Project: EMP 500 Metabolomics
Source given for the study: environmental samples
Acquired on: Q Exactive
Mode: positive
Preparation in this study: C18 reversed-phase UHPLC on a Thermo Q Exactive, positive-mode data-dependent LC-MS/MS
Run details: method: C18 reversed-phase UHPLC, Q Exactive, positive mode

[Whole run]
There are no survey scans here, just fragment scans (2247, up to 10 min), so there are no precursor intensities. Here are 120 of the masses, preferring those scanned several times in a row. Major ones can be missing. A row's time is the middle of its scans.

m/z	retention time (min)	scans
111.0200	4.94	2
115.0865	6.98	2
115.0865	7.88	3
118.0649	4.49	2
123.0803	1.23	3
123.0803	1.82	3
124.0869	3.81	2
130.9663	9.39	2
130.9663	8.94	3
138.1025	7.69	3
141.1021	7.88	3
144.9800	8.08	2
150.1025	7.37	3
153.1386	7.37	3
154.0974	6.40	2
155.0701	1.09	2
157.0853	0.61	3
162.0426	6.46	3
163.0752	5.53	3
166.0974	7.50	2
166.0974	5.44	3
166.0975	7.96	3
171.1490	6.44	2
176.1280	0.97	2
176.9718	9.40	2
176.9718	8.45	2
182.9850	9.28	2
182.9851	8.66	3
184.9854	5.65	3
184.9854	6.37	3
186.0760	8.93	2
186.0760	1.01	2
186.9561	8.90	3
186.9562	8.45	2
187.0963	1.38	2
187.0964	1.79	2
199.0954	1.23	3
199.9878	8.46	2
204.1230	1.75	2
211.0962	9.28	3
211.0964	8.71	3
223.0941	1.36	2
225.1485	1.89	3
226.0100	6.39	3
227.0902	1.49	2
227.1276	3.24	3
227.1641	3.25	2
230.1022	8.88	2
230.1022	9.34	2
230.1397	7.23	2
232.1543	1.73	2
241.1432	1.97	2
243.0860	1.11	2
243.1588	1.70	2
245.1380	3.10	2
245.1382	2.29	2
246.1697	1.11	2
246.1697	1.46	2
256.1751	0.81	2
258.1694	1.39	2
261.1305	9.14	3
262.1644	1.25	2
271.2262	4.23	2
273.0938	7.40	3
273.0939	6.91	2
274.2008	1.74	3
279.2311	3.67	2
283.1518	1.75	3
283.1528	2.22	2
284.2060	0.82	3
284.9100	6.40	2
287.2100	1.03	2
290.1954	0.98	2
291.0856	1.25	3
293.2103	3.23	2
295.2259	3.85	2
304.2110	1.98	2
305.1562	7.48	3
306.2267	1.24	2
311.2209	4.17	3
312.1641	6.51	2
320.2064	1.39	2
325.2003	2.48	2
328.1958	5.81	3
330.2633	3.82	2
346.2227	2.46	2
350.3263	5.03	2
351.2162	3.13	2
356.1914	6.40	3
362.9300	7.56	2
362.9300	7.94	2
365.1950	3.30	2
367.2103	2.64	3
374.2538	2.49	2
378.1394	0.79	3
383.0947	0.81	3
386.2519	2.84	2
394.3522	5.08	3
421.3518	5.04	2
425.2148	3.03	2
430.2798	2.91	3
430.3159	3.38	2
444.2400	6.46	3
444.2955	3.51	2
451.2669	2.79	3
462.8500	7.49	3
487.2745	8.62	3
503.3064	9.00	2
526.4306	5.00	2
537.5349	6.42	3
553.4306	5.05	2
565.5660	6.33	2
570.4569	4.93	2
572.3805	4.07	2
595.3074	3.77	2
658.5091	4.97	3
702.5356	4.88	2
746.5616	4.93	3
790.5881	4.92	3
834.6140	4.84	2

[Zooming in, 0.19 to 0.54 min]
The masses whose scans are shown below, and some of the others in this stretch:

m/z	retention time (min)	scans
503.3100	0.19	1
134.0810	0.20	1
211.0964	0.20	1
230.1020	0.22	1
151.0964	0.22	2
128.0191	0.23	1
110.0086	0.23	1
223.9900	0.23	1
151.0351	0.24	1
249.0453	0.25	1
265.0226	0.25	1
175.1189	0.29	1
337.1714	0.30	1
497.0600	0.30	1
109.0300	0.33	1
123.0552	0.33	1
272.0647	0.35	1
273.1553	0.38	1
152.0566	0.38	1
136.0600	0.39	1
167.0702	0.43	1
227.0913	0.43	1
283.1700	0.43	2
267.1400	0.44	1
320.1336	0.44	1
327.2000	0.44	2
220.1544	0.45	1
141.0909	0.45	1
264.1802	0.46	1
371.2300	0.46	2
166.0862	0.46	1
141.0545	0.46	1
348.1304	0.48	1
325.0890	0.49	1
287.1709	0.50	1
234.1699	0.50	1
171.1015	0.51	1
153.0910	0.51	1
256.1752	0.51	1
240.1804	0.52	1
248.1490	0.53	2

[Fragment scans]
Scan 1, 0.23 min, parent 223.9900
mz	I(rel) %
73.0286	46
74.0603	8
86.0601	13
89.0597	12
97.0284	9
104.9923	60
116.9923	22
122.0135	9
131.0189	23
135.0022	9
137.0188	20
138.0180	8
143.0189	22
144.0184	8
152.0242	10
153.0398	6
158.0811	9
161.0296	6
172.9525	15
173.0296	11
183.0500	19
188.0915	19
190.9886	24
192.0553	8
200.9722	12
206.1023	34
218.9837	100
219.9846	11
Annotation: Likely inorganic or metal-containing ion. A better scan would help confirm this. (p = 0.78)

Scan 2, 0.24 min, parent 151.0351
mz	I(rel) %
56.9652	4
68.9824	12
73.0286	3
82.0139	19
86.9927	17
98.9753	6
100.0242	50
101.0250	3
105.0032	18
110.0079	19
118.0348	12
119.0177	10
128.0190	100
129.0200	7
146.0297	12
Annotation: Probably not a sample metabolite as such: magnesium adduct ion, MgC5H7N2O2+. A better scan would help confirm this. (p = 0.77)

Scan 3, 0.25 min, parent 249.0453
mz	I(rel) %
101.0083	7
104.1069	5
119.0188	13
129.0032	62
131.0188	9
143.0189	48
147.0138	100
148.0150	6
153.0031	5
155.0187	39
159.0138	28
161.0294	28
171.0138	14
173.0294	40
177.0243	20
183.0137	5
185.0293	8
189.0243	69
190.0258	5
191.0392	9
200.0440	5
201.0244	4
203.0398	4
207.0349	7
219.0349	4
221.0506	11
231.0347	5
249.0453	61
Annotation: Neutral losses: CO to 221.0506, C2H4O2 to 189.0243.

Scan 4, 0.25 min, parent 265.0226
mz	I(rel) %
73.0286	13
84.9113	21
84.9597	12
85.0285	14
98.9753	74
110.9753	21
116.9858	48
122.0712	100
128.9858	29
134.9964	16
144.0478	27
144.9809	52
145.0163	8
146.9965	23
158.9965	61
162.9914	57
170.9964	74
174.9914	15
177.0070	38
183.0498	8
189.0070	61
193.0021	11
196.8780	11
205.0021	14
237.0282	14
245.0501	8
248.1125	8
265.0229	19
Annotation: Probably not a sample metabolite as such: calcium adduct ion, CaC7H13O8+. (p = 0.97)

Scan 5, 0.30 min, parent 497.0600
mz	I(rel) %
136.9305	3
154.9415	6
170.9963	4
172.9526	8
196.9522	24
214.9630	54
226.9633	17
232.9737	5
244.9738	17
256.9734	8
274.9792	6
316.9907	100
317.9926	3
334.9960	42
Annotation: Likely inorganic or metal-containing ion. (p = 0.80)

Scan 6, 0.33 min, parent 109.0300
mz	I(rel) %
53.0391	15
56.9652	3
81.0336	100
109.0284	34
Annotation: C6H5O2+; most likely C6H4O2 as [M+H]+. No structure assigned. (p = 0.77).
Peak assignments: 109.0284 precursor; 81.0336 C5H5O+ (loss of CO); 53.0391 C4H5+ (loss of C2O2)
Possible structures for C6H4O2 [M+H]+ (probability): 0.29 1,4-benzoquinone, O=C1C=CC(=O)C=C1; 0.07 1,2-Benzoquinone, O=C1C=CC=CC1=O; 0.04 7-oxabicyclo[2.2.1]hepta-3,5-dien-2-one, O=C1C=C2C=CC1O2; 0.60 other

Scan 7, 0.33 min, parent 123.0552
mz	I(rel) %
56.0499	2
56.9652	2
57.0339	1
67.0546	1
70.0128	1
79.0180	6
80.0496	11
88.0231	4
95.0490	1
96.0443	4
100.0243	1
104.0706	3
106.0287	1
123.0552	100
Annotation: Likely Nicotinamide, NC(=O)c1cccnc1 (C6H6N2O, [M+H]+). (p = 0.84). Likely class: Pyridines and derivatives.
Peak assignments: 123.0552 precursor; 106.0287 C6H4NO+ (loss of NH3); 96.0443 C5H6NO+ (loss of HCN); 80.0496 C5H6N+ (loss of HNCO); 79.0180 C5H3O+ (loss of CH4N2); 67.0546 C5H7+ (loss of CN2O); 57.0339 C3H5O+ (loss of C3H2N2); 56.0499 C3H6N+ (loss of C3HNO)
Possible structures for C6H6N2O [M+H]+ (probability): 0.84 Nicotinamide, NC(=O)c1cccnc1; 0.16 other

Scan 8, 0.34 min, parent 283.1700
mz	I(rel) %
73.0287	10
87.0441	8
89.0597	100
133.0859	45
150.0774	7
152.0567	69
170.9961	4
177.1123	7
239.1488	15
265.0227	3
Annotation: Fragments with one fitting formula: 150.0774 C6H8N5+, 133.0859 C6H13O3+, 89.0597 C4H9O2+, 87.0441 C4H7O2+, 73.0287 C3H5O2+.

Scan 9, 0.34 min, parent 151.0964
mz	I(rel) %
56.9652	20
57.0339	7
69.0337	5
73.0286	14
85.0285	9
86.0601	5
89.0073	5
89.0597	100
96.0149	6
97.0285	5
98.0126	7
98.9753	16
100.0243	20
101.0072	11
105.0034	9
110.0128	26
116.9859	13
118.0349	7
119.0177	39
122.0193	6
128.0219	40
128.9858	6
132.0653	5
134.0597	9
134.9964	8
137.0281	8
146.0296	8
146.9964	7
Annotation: Likely Triethylene glycol, OCCOCCOCCO (C6H14O4, [M+H]+). Much of the strong signal is not assigned to this ion.

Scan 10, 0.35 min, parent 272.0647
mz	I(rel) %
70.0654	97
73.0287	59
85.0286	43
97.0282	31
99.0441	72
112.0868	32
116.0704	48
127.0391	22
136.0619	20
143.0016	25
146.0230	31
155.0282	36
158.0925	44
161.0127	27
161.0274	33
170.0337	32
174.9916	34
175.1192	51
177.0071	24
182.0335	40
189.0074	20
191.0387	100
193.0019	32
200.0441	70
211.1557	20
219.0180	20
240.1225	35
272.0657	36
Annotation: Fragments with one fitting formula: 158.0925 C6H12N3O2+, 136.0619 C5H6N5+, 127.0391 C6H7O3+, 116.0704 C5H10NO2+, 112.0868 C5H10N3+, 99.0441 C5H7O2+, 85.0286 C4H5O2+, 73.0287 C3H5O2+, 70.0654 C4H8N+.

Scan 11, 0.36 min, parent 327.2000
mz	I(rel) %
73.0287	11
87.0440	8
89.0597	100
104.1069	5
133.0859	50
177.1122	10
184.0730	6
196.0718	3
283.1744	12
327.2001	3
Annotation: Likely heptaethylene glycol, OCCOCCOCCOCCOCCOCCOCCO (C14H30O8, [M+H]+). (p = 0.73).
Peak assignments: 327.2001 precursor; 283.1744 C12H27O7+ (loss of C2H4O); 177.1122 C8H17O4+; 133.0859 C6H13O3+; 89.0597 C4H9O2+; 87.0440 C4H7O2+; 73.0287 C3H5O2+
Possible structures for C14H30O8 [M+H]+ (probability): 0.73 heptaethylene glycol, OCCOCCOCCOCCOCCOCCOCCO; 0.27 other

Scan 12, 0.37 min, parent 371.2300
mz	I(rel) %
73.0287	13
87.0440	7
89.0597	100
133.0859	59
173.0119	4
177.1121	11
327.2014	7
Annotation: [M+H]+ of C16H34O9; probably Octaethylene glycol, OCCOCCOCCOCCOCCOCCOCCOCCO or a near isomer. (p = 0.77).
Peak assignments: 327.2014 C14H31O8+ (loss of C2H4O); 177.1121 C8H17O4+; 133.0859 C6H13O3+; 89.0597 C4H9O2+; 87.0440 C4H7O2+; 73.0287 C3H5O2+
Possible structures for C16H34O9 [M+H]+ (probability): 0.46 Octaethylene glycol, OCCOCCOCCOCCOCCOCCOCCOCCO; 0.54 other

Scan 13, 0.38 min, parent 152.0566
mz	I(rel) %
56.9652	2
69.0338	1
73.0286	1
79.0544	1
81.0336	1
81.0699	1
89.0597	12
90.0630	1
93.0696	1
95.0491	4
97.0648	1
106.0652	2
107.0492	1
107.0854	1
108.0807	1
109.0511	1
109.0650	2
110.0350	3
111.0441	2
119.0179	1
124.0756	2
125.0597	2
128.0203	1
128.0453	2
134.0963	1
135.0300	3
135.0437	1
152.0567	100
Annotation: Ion formula C5H6N5O+; adduct and structure open.

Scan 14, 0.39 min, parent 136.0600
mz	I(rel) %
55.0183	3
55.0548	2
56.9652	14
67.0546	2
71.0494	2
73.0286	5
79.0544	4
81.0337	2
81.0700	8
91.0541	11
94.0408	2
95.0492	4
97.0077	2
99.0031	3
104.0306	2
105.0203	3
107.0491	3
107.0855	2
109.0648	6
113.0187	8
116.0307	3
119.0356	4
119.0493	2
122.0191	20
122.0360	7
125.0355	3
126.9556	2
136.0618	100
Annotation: Ion formula probably C4H10NO4+. A better scan would help confirm this.

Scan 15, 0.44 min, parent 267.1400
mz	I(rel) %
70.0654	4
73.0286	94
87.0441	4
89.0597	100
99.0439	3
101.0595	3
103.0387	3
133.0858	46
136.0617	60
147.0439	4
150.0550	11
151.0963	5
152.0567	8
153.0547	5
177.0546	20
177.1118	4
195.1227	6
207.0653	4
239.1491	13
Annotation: Fragments with one fitting formula: 136.0617 C5H6N5+, 89.0597 C4H9O2+, 73.0286 C3H5O2+.

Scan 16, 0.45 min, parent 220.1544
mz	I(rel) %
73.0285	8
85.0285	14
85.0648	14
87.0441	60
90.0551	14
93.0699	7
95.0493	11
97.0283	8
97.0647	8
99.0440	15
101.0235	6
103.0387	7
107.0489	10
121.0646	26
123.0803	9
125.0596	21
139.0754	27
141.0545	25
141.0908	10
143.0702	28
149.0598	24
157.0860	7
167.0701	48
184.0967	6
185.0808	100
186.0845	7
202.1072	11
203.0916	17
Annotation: Ion formula probably C10H22NO4+. (p = 0.86).
Peak assignments: 157.0860 C8H13O3+; 143.0702 C7H11O3+; 141.0908 C8H13O2+; 139.0754 C8H11O2+; 125.0596 C7H9O2+; 123.0803 C8H11O+; 121.0646 C8H9O+; 107.0489 C7H7O+; 103.0387 C4H7O3+; 101.0235 C4H5O3+; 99.0440 C5H7O2+; 97.0647 C6H9O+; 97.0283 C5H5O2+; 95.0493 C6H7O+; 93.0699 C7H9+; 87.0441 C4H7O2+; 85.0648 C5H9O+; 85.0285 C4H5O2+; 73.0285 C3H5O2+

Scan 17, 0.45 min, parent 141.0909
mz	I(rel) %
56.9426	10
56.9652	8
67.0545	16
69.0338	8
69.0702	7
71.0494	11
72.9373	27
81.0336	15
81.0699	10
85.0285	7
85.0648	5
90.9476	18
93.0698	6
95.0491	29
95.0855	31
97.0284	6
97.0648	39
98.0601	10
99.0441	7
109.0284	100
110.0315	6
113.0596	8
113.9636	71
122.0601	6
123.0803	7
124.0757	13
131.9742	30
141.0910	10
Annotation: Ion formula C8H13O2+; adduct and structure open. Much of the strong signal is not assigned to this ion.

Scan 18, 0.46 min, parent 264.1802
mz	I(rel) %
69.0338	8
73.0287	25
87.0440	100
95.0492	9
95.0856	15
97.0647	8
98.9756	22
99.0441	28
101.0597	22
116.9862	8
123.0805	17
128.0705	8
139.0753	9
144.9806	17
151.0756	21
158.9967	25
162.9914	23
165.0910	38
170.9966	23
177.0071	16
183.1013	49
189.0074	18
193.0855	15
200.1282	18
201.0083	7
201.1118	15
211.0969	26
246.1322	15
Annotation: Ion formula probably C12H26NO5+. (p = 0.63).
Peak assignments: 201.1118 C10H17O4+; 200.1282 C10H18NO3+; 183.1013 C10H15O3+; 165.0910 C10H13O2+; 151.0756 C9H11O2+; 139.0753 C8H11O2+; 123.0805 C8H11O+; 101.0597 C5H9O2+; 99.0441 C5H7O2+; 97.0647 C6H9O+; 95.0856 C7H11+; 95.0492 C6H7O+; 87.0440 C4H7O2+; 73.0287 C3H5O2+; 69.0338 C4H5O+

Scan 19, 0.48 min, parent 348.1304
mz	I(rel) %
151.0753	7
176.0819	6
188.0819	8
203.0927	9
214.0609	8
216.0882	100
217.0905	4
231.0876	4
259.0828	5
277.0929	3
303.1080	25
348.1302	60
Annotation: [M+H]+ of C15H17N5O5; probably Kinetin Riboside, OCC1OC(n2cnc3c(NCc4ccco4)ncnc32)C(O)C1O or a near isomer. (p = 0.90).
Peak assignments: 348.1302 precursor; 303.1080 C14H15N4O4+ (loss of CH3NO); 259.0828 C12H11N4O3+ (loss of C3H7NO2); 216.0882 C10H10N5O+; 214.0609 C11H8N3O2+; 203.0927 C10H11N4O+; 188.0819 C10H10N3O+; 176.0819 C9H10N3O+; 151.0753 C9H11O2+
Possible structures for C15H17N5O5 [M+H]+ (probability): 0.47 Kinetin Riboside, OCC1OC(n2cnc3c(NCc4ccco4)ncnc32)C(O)C1O; 0.06 CC#Cc1nc(N)c2c(C(N)=O)cn(C3OC(CO)C(O)C3O)c2n1; 0.47 other

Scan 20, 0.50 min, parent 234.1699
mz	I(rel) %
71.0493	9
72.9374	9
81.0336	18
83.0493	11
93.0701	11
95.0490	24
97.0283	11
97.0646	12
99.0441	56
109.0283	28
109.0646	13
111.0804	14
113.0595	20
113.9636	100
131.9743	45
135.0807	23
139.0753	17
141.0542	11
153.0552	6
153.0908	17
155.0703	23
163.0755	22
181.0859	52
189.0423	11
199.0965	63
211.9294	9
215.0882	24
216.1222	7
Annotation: Ion formula C11H24NO4+; adduct and structure open. A better scan would help confirm this. Much of the strong signal is not assigned to this ion.

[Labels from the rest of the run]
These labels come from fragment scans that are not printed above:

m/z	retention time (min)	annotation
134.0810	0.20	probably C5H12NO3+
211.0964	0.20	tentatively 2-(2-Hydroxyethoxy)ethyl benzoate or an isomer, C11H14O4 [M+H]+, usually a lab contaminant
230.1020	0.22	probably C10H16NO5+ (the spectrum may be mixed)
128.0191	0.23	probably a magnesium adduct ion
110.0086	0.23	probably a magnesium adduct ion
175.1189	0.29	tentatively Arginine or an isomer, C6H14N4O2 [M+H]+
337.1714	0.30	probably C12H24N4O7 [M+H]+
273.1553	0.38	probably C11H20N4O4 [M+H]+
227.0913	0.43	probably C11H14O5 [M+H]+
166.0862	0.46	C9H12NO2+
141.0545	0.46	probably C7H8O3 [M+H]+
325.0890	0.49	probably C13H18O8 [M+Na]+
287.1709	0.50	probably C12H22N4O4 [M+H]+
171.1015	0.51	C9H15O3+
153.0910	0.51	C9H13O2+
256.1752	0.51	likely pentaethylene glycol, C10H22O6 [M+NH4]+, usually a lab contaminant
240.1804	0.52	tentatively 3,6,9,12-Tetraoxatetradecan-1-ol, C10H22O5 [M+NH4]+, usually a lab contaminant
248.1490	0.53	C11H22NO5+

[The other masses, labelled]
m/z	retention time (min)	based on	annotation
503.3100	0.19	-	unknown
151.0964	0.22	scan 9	likely Triethylene glycol, C6H14O4 [M+H]+ (the spectrum may be mixed), usually a lab contaminant
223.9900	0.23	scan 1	probably an inorganic or metal-containing ion
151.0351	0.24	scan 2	probably a magnesium adduct ion
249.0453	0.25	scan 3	unknown
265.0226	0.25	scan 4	probably a calcium adduct ion
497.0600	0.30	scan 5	probably an inorganic or metal-containing ion
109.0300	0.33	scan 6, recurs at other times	probably C6H4O2 [M+H]+ (perhaps background, or a peak's tail)
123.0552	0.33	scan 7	likely Nicotinamide, C6H6N2O [M+H]+
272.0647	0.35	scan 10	unknown
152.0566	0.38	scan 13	probably C5H6N5O+
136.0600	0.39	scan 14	tentatively C4H10NO4+
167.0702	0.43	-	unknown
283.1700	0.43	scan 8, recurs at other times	unknown (perhaps background, or a peak's tail)
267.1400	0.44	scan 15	unknown
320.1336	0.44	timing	probably [M+NH4]+ of the molecule that gives 325.0890 (C13H18O8)
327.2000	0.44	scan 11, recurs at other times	likely heptaethylene glycol, C14H30O8 [M+H]+, usually a lab contaminant (perhaps background, or a peak's tail)
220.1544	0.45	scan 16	tentatively C10H22NO4+
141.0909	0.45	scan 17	probably C8H13O2+ (the spectrum may be mixed)
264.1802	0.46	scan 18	tentatively C12H26NO5+
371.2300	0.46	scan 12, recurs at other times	likely Octaethylene glycol or an isomer, C16H34O9 [M+H]+, usually a lab contaminant (perhaps background, or a peak's tail)
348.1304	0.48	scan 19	likely Kinetin Riboside or an isomer, C15H17N5O5 [M+H]+
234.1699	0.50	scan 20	probably C11H24NO4+ (the spectrum may be mixed)

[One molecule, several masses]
- At 0.49 min, 2 masses probably come from one molecule, C13H18O8: 325.0890 [M+Na]+ and 320.1336 [M+NH4]+.